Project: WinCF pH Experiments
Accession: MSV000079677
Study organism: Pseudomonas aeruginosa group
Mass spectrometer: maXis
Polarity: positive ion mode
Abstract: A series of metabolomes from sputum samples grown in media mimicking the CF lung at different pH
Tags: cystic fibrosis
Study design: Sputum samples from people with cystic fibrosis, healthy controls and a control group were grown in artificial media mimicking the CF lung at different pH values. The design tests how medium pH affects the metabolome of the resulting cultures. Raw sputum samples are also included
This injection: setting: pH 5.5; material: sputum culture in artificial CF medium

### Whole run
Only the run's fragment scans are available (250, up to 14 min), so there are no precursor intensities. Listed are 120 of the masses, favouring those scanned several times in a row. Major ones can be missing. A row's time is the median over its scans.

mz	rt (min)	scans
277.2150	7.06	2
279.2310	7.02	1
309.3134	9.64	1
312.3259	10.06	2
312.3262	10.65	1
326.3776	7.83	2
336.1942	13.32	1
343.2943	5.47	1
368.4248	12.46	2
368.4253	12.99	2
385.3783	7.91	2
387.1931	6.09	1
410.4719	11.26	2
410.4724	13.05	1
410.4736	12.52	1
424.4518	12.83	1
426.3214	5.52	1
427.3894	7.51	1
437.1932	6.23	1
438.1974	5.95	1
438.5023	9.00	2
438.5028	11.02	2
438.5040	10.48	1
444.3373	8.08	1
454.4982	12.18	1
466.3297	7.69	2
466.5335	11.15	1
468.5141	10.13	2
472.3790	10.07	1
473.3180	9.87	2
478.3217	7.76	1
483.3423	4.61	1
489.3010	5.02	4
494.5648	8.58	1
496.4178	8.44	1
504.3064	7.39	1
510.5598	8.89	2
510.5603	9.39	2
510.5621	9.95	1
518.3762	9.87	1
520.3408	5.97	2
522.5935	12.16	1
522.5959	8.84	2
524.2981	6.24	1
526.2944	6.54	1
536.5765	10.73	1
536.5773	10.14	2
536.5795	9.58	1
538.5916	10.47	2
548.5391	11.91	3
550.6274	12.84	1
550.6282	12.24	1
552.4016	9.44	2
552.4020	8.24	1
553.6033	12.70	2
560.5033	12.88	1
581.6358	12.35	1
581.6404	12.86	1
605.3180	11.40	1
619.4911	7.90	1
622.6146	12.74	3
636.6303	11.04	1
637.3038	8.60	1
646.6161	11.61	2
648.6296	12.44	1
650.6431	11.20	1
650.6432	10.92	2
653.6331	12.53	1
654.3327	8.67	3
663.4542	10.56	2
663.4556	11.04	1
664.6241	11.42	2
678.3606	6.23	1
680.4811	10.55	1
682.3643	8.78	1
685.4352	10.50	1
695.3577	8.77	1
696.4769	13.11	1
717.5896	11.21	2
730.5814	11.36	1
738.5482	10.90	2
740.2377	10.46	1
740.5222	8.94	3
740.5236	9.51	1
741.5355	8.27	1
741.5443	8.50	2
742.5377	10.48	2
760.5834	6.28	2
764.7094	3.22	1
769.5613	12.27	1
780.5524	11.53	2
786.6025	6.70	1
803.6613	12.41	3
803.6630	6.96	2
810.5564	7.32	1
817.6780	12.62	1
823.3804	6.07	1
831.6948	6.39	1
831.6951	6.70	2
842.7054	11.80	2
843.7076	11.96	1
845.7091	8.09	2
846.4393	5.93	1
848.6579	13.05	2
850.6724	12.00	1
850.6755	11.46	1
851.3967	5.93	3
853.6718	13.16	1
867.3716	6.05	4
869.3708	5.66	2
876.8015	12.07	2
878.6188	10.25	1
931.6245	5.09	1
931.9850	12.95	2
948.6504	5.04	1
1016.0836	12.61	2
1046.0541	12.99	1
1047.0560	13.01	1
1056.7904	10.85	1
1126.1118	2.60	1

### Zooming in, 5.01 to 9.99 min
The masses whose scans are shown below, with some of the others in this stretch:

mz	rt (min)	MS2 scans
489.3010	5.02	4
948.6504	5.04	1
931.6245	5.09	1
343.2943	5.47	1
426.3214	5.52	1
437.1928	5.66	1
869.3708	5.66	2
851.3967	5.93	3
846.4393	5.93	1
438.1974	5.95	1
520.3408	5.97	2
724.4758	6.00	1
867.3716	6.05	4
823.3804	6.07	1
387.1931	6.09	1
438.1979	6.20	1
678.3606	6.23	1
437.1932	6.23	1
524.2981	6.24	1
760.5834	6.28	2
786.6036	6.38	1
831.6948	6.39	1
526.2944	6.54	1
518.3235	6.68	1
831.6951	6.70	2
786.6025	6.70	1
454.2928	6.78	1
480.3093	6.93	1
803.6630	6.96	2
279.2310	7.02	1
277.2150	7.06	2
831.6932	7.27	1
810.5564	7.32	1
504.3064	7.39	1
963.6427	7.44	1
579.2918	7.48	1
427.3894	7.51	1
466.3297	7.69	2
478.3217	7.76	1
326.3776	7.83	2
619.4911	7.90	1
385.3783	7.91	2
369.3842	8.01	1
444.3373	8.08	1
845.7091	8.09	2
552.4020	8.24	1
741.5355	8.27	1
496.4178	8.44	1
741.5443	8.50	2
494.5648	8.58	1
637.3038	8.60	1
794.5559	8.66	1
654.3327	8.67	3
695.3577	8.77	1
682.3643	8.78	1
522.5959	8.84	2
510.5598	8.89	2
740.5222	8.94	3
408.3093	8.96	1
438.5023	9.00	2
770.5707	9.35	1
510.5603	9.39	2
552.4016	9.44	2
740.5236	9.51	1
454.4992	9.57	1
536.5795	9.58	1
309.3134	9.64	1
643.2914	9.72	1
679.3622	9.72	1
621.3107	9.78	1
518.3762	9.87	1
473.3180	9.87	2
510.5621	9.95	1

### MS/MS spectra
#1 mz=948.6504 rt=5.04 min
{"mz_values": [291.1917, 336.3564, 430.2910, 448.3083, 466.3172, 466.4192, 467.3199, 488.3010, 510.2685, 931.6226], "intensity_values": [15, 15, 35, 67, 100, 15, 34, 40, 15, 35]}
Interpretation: Composition C52H90N3O12+; not identified further. This ion alone may not settle the call. Estimated probability 0.95.
Peaks: 931.6226 C52H87N2O12+ loss of NH3; 488.3010 C28H42NO6+; 466.4192 C33H54O+•; 466.3172 C26H44NO6+; 448.3083 C29H40N2O2+•; 430.2910 C21H40N3O6+; 291.1917 C13H27N2O5+

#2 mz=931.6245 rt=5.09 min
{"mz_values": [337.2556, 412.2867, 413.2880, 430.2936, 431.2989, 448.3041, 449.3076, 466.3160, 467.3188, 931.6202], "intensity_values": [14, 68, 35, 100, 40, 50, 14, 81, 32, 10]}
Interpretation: Composition C52H87N2O12+; not identified further. Estimated probability 1.00. Likely class: Steroids and steroid derivatives.
Peaks: 931.6202 precursor; 466.3160 C26H44NO6+; 448.3041 C26H42NO5+; 430.2936 C26H40NO4+

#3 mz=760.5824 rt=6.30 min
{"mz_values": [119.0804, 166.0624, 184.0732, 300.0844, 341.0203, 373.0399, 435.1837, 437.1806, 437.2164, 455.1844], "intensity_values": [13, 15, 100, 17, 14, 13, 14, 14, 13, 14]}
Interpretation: Fragments are those of a phosphatidylcholine. Mass fits PC 34:1, C42H82NO8P, as [M+H]+.
Peaks: 166.0624 C5H13NO3P+

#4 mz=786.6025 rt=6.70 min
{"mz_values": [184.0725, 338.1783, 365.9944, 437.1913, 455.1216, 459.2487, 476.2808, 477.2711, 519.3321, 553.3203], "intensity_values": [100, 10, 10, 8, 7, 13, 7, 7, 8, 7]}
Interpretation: Fragments are those of a phosphatidylcholine. Mass fits PC 36:2, C44H84NO8P, as [M+H]+. Sum composition; the individual chains are not resolved.
Peaks: 459.2487 C23H40O7P+

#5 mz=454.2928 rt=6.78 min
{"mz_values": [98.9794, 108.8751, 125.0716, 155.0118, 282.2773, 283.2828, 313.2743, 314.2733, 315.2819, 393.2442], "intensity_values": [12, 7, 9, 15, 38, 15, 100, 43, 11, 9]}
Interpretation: LPE 16:0, C21H44NO7P, [M+H]+; lysophosphatidylethanolamine by its class-specific fragments.
Peaks: 313.2743 C19H37O3+; 282.2773 C18H36NO+

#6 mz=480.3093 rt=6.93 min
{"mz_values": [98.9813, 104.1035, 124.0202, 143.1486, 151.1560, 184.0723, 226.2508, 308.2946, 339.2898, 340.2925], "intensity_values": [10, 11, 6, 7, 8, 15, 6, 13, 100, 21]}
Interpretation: Composition C23H47NO7P+; not identified further. Estimated probability 0.99. Likely class: Glycerophospholipids.
Peaks: 339.2898 C21H39O3+; 308.2946 C20H38NO+

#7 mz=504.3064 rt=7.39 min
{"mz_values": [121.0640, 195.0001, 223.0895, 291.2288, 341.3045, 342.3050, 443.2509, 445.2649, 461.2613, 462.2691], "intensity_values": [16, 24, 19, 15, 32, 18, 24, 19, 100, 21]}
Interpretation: Likely formula C23H48NO7P ([M+Na]+, ion C23H48NNaO7P+). Estimated probability 0.95. Likely class: Glycerophospholipids.
Peaks: 461.2613 C21H43NaO7P+ loss of C2H5N; 443.2509 C21H41NaO6P+ loss of C2H7NO; 341.3045 C21H41O3+; 291.2288 C17H32NaO2+; 121.0640 C8H9O+

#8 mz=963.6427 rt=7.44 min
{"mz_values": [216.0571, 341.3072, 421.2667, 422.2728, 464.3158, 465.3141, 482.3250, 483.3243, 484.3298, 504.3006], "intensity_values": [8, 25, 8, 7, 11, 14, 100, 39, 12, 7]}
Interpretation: Elutes with scan 7, and the two masses fit one molecule, C23H48NO7P, as [M+Na]+ there and [2M+H]+ here. So this ion is probably C46H97N2O14P2+.

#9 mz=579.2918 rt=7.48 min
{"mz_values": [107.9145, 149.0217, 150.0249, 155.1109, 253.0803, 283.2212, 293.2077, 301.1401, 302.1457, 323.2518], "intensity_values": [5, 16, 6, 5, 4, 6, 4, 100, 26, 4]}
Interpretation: Ion formula probably C32H44NaO8+. Estimated probability 0.54.
Peaks: 301.1401 C16H22NaO4+; 293.2077 C16H30NaO3+; 149.0217 C6H6NaO3+

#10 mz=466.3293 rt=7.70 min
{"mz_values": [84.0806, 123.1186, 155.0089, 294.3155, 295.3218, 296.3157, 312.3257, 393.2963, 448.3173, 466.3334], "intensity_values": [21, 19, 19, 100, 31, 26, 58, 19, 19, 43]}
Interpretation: A weak lead: LPE O-18:1, C23H48NO6P, [M+H]+.

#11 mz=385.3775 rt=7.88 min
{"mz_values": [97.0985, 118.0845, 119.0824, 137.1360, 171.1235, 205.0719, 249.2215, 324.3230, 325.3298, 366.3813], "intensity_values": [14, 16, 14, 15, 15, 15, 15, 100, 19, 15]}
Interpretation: Not annotated.

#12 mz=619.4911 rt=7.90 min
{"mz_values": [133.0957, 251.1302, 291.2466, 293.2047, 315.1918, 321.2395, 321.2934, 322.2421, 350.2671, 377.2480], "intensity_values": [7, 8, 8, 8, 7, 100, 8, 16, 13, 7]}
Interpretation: Ion formula probably C38H67O6+. This scan alone may not settle the call.

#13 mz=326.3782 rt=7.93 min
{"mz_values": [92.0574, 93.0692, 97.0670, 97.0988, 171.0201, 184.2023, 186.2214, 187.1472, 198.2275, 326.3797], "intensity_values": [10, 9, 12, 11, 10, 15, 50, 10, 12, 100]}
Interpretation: [M]+ of C22H48N; a weak lead is Didecyl-dimethylammonium, CCCCCCCCCC[N+](C)(C)CCCCCCCCCC or something close to it.

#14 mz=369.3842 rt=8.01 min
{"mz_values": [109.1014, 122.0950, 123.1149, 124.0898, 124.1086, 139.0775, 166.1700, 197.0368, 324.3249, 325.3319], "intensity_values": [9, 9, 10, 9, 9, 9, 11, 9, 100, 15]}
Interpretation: Ion formula probably C23H49N2O+. This scan alone may not settle the call. Estimated probability 0.90.
Peaks: 324.3249 C21H42NO+ loss of C2H7N; 109.1014 C8H13+
Ranked candidates for C23H48N2O [M+H]+: 25% Stearamidopropyl dimethylamine, CCCCCCCCCCCCCCCCCC(=O)NCCCN(C)C; 9% N-[3-(dimethylamino)propyl]-16-methylheptadecanamide, CC(C)CCCCCCCCCCCCCCC(=O)NCCCN(C)C; 6% N-[1-(dimethylamino)propan-2-yl]octadecanamide, CCCCCCCCCCCCCCCCCC(=O)NC(C)CN(C)C; 60% none of these

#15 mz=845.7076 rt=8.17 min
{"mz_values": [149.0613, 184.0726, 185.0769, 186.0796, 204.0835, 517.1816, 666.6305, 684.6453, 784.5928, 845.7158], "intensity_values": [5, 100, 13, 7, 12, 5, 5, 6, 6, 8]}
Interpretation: A weak lead: PC O-40:2, C48H94NO7P, [M+NH4]+. Estimated probability 0.57.

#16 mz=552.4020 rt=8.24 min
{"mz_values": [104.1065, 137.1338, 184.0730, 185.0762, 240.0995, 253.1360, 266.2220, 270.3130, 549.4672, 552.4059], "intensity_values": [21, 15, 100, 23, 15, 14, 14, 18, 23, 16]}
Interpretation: Ion formula probably C28H59NO7P+. Estimated probability 0.81.
Peaks: 552.4059 precursor; 240.0995 C8H19NO5P+; 104.1065 C5H14NO+

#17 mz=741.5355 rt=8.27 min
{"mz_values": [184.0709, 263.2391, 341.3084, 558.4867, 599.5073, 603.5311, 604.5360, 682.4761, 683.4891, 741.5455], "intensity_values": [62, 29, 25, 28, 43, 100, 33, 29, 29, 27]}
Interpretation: No annotation.

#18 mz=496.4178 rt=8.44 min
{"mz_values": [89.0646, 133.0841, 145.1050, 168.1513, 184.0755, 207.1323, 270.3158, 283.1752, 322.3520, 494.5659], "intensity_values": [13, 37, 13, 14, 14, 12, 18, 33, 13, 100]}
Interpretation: Ion formula probably C26H58NO7+. This scan alone may not settle the call. Much of the strong signal is not assigned to this ion.

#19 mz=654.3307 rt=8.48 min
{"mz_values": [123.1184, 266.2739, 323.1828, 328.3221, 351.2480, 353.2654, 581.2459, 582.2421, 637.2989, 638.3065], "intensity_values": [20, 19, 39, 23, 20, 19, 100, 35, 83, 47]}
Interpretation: Ion formula probably C33H54NO8P2+. This spectrum alone may not be enough to confirm it. Estimated probability 0.58.
Peaks: 581.2459 C29H43O8P2+ loss of C4H11N; 328.3221 C20H42NO2+; 323.1828 C18H27O5+

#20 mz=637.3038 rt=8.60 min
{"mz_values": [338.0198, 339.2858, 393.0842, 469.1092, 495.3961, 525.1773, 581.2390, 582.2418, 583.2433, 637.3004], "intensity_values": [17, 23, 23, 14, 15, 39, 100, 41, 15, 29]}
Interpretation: Ion formula probably C23H46N6NaO13+. Estimated probability 0.66.
Peaks: 637.3004 precursor; 581.2390 C19H38N6NaO13+ loss of C4H8; 525.1773 C15H30N6NaO13+

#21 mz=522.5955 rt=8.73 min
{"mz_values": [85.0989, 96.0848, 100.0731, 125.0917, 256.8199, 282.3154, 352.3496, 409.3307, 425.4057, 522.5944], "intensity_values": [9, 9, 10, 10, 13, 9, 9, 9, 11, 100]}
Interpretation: Ion formula probably C36H76N+. This scan alone may not settle the call.

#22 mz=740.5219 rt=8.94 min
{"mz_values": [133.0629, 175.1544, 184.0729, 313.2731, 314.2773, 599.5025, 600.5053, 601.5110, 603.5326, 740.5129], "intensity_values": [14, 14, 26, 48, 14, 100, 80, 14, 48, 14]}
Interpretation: Composition C41H75NO8P+; not identified further. Estimated probability 0.99. Likely class: Glycerophospholipids.
Peaks: 740.5129 precursor; 603.5326 C39H71O4+; 599.5025 C39H67O4+; 313.2731 C19H37O3+

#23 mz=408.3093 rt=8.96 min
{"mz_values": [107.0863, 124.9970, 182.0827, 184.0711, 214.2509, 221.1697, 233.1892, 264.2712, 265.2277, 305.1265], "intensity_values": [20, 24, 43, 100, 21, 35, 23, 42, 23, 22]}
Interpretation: Low-mass fragments fit 107.0863 C8H11+.

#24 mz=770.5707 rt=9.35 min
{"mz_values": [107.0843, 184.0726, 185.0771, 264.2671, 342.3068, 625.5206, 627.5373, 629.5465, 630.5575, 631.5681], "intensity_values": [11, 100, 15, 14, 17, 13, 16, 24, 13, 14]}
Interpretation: Ion formula probably C43H81NO8P+. Estimated probability 0.81. Likely class: Glycerophospholipids.
Peaks: 631.5681 C41H75O4+; 630.5575 C37H77NO4P+; 629.5465 C41H73O4+; 627.5373 C41H71O4+; 625.5206 C41H69O4+; 264.2671 C18H34N+

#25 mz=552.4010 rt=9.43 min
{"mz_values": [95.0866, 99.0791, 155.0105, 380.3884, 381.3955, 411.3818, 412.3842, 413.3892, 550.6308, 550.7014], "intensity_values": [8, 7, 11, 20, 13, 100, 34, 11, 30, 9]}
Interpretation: lysophosphatidylethanolamine; LPE 23:0; C28H58NO7P; [M+H]+.
Peaks: 411.3818 C26H51O3+; 380.3884 C25H50NO+; 155.0105 C3H8O5P+

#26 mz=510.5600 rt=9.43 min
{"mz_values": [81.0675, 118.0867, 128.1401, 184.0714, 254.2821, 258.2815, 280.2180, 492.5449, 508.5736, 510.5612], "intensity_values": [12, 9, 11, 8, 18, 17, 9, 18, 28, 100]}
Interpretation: Ion formula probably C34H72NO+. This scan alone may not settle the call.

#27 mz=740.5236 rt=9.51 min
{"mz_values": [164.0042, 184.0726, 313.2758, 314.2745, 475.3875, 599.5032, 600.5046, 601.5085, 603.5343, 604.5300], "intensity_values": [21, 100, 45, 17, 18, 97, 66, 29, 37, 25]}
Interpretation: Composition C41H75NO8P+; not identified further. Estimated probability 0.99. Likely class: Glycerophospholipids.
Peaks: 604.5300 C38H70NO4+; 603.5343 C39H71O4+; 599.5032 C39H67O4+; 313.2758 C22H35N+•

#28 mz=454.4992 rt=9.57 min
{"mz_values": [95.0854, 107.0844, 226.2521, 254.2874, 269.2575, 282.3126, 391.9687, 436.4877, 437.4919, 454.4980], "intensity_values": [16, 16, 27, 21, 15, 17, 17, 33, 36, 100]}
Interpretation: Ion formula probably C30H64NO+. Much of the strong signal is not assigned to this ion.

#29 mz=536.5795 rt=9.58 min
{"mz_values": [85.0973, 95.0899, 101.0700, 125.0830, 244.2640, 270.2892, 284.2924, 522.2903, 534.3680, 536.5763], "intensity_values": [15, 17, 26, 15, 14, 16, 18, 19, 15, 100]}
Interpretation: Ion formula probably C36H74NO+. This scan alone may not settle the call. Much of the strong signal is not assigned to this ion.

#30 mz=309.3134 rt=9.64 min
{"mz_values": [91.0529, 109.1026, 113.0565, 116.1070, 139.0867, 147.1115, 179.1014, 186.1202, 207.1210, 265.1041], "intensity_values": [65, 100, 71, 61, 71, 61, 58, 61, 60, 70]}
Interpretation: Not annotated.

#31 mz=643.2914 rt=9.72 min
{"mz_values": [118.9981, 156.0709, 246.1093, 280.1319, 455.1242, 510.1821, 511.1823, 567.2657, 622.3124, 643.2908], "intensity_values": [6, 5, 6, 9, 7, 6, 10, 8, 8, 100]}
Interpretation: Ion formula probably C33H50NaO7P2+. This ion alone may not settle the call.

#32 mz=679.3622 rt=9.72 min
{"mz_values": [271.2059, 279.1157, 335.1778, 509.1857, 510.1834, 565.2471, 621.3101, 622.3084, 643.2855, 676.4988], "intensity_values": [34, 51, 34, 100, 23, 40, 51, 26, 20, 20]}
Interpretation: Ion formula probably C35H57N2O7P2+. This ion alone may not settle the call. Estimated probability 0.56.
Peaks: 621.3101 C33H51O7P2+ loss of C2H6N2; 565.2471 C29H43O7P2+; 509.1857 C25H35O7P2+

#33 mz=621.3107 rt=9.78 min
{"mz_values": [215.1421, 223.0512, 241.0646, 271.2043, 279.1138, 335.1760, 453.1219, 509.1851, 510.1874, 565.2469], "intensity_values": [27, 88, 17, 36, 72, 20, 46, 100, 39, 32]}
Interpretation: Likely formula C33H50O7P2 ([M+H]+, ion C33H51O7P2+). Estimated probability 0.92. Likely class: Benzene and substituted derivatives.
Peaks: 565.2469 C29H43O7P2+ loss of C4H8; 509.1851 C25H35O7P2+; 453.1219 C21H27O7P2+; 279.1138 C15H20O3P+; 271.2043 C19H27O+; 223.0512 C11H12O3P+; 215.1421 C15H19O+

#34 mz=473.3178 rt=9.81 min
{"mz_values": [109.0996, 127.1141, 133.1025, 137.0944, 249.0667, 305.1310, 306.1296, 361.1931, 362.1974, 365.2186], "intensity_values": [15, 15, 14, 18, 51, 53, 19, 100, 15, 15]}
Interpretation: Composition C29H46O3P+; not identified further. This scan alone may not settle the call.

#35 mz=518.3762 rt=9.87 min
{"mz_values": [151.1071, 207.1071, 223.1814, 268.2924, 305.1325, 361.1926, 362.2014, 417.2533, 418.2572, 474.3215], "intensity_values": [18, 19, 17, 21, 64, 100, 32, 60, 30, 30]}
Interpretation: Low-mass fragments fit 151.1071 C5H15N2O3+.

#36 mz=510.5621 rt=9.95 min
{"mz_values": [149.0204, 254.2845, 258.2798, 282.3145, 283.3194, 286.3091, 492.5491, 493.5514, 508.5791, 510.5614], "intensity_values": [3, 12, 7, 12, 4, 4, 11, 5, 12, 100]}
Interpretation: Ion formula probably C34H72NO+.

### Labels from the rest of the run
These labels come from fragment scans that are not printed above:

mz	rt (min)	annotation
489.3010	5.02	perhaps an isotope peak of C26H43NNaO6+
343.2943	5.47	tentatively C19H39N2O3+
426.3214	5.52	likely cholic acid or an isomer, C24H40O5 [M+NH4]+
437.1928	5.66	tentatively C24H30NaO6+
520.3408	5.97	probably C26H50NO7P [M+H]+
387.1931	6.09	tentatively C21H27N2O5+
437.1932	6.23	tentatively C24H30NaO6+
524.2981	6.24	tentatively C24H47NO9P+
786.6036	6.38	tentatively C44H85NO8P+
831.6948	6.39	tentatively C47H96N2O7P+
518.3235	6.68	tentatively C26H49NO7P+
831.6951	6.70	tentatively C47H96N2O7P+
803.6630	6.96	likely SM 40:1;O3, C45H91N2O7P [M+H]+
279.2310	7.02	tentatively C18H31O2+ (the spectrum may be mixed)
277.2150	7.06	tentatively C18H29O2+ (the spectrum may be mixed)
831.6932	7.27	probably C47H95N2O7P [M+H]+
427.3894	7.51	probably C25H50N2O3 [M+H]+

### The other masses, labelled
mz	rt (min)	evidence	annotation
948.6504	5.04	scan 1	probably C52H90N3O12+
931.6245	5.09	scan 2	C52H87N2O12+
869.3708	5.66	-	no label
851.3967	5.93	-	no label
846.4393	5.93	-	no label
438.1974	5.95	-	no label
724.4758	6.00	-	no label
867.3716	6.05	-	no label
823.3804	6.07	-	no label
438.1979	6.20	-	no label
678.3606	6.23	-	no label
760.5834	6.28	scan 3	PC 34:1, C42H82NO8P [M+H]+
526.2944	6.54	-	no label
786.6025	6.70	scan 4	PC 36:2, C44H84NO8P [M+H]+
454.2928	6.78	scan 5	LPE 16:0, C21H44NO7P [M+H]+
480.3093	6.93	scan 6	C23H47NO7P+
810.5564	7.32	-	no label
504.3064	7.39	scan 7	probably C23H48NO7P [M+Na]+
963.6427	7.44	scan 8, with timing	probably [2M+H]+ of the molecule that gives 504.3064 (C23H48NO7P)
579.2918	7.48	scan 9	tentatively C32H44NaO8+
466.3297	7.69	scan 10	tentatively LPE O-18:1, C23H48NO6P [M+H]+
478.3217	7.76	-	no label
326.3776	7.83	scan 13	tentatively Didecyl-dimethylammonium or an isomer, C22H48N [M]+, usually a lab contaminant
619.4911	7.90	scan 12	tentatively C38H67O6+
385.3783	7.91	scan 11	no label
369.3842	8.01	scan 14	tentatively C23H49N2O+
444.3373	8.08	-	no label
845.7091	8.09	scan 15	tentatively PC O-40:2, C48H94NO7P [M+NH4]+
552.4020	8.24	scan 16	tentatively C28H59NO7P+
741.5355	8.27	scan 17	no label
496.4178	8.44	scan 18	tentatively C26H58NO7+ (the spectrum may be mixed)
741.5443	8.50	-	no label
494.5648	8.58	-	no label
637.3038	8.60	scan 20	tentatively C23H46N6NaO13+
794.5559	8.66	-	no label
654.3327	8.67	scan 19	tentatively C33H54NO8P2+
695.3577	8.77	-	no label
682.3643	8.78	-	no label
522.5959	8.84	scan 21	tentatively C36H76N+
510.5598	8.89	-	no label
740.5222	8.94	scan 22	C41H75NO8P+
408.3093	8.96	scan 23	no label
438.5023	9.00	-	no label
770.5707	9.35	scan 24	tentatively C43H81NO8P+
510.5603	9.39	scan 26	tentatively C34H72NO+
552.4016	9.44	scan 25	LPE 23:0, C28H58NO7P [M+H]+
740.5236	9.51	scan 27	C41H75NO8P+
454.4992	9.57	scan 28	tentatively C30H64NO+ (the spectrum may be mixed)
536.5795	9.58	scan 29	tentatively C36H74NO+ (the spectrum may be mixed)
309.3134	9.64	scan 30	no label
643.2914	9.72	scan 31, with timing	probably [M+Na]+ of the molecule that gives 621.3107 (C33H50O7P2)
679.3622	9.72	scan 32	tentatively C35H57N2O7P2+
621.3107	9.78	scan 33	probably C33H50O7P2 [M+H]+
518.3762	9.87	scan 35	no label
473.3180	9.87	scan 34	probably C29H46O3P+
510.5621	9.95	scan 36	tentatively C34H72NO+

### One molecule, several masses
- At 7.39 min, 2 masses probably come from one molecule, C23H48NO7P: 504.3064 [M+Na]+ and 963.6427 [2M+H]+.
- At 9.78 min, 2 masses probably come from one molecule, C33H50O7P2: 621.3107 [M+H]+ and 643.2914 [M+Na]+.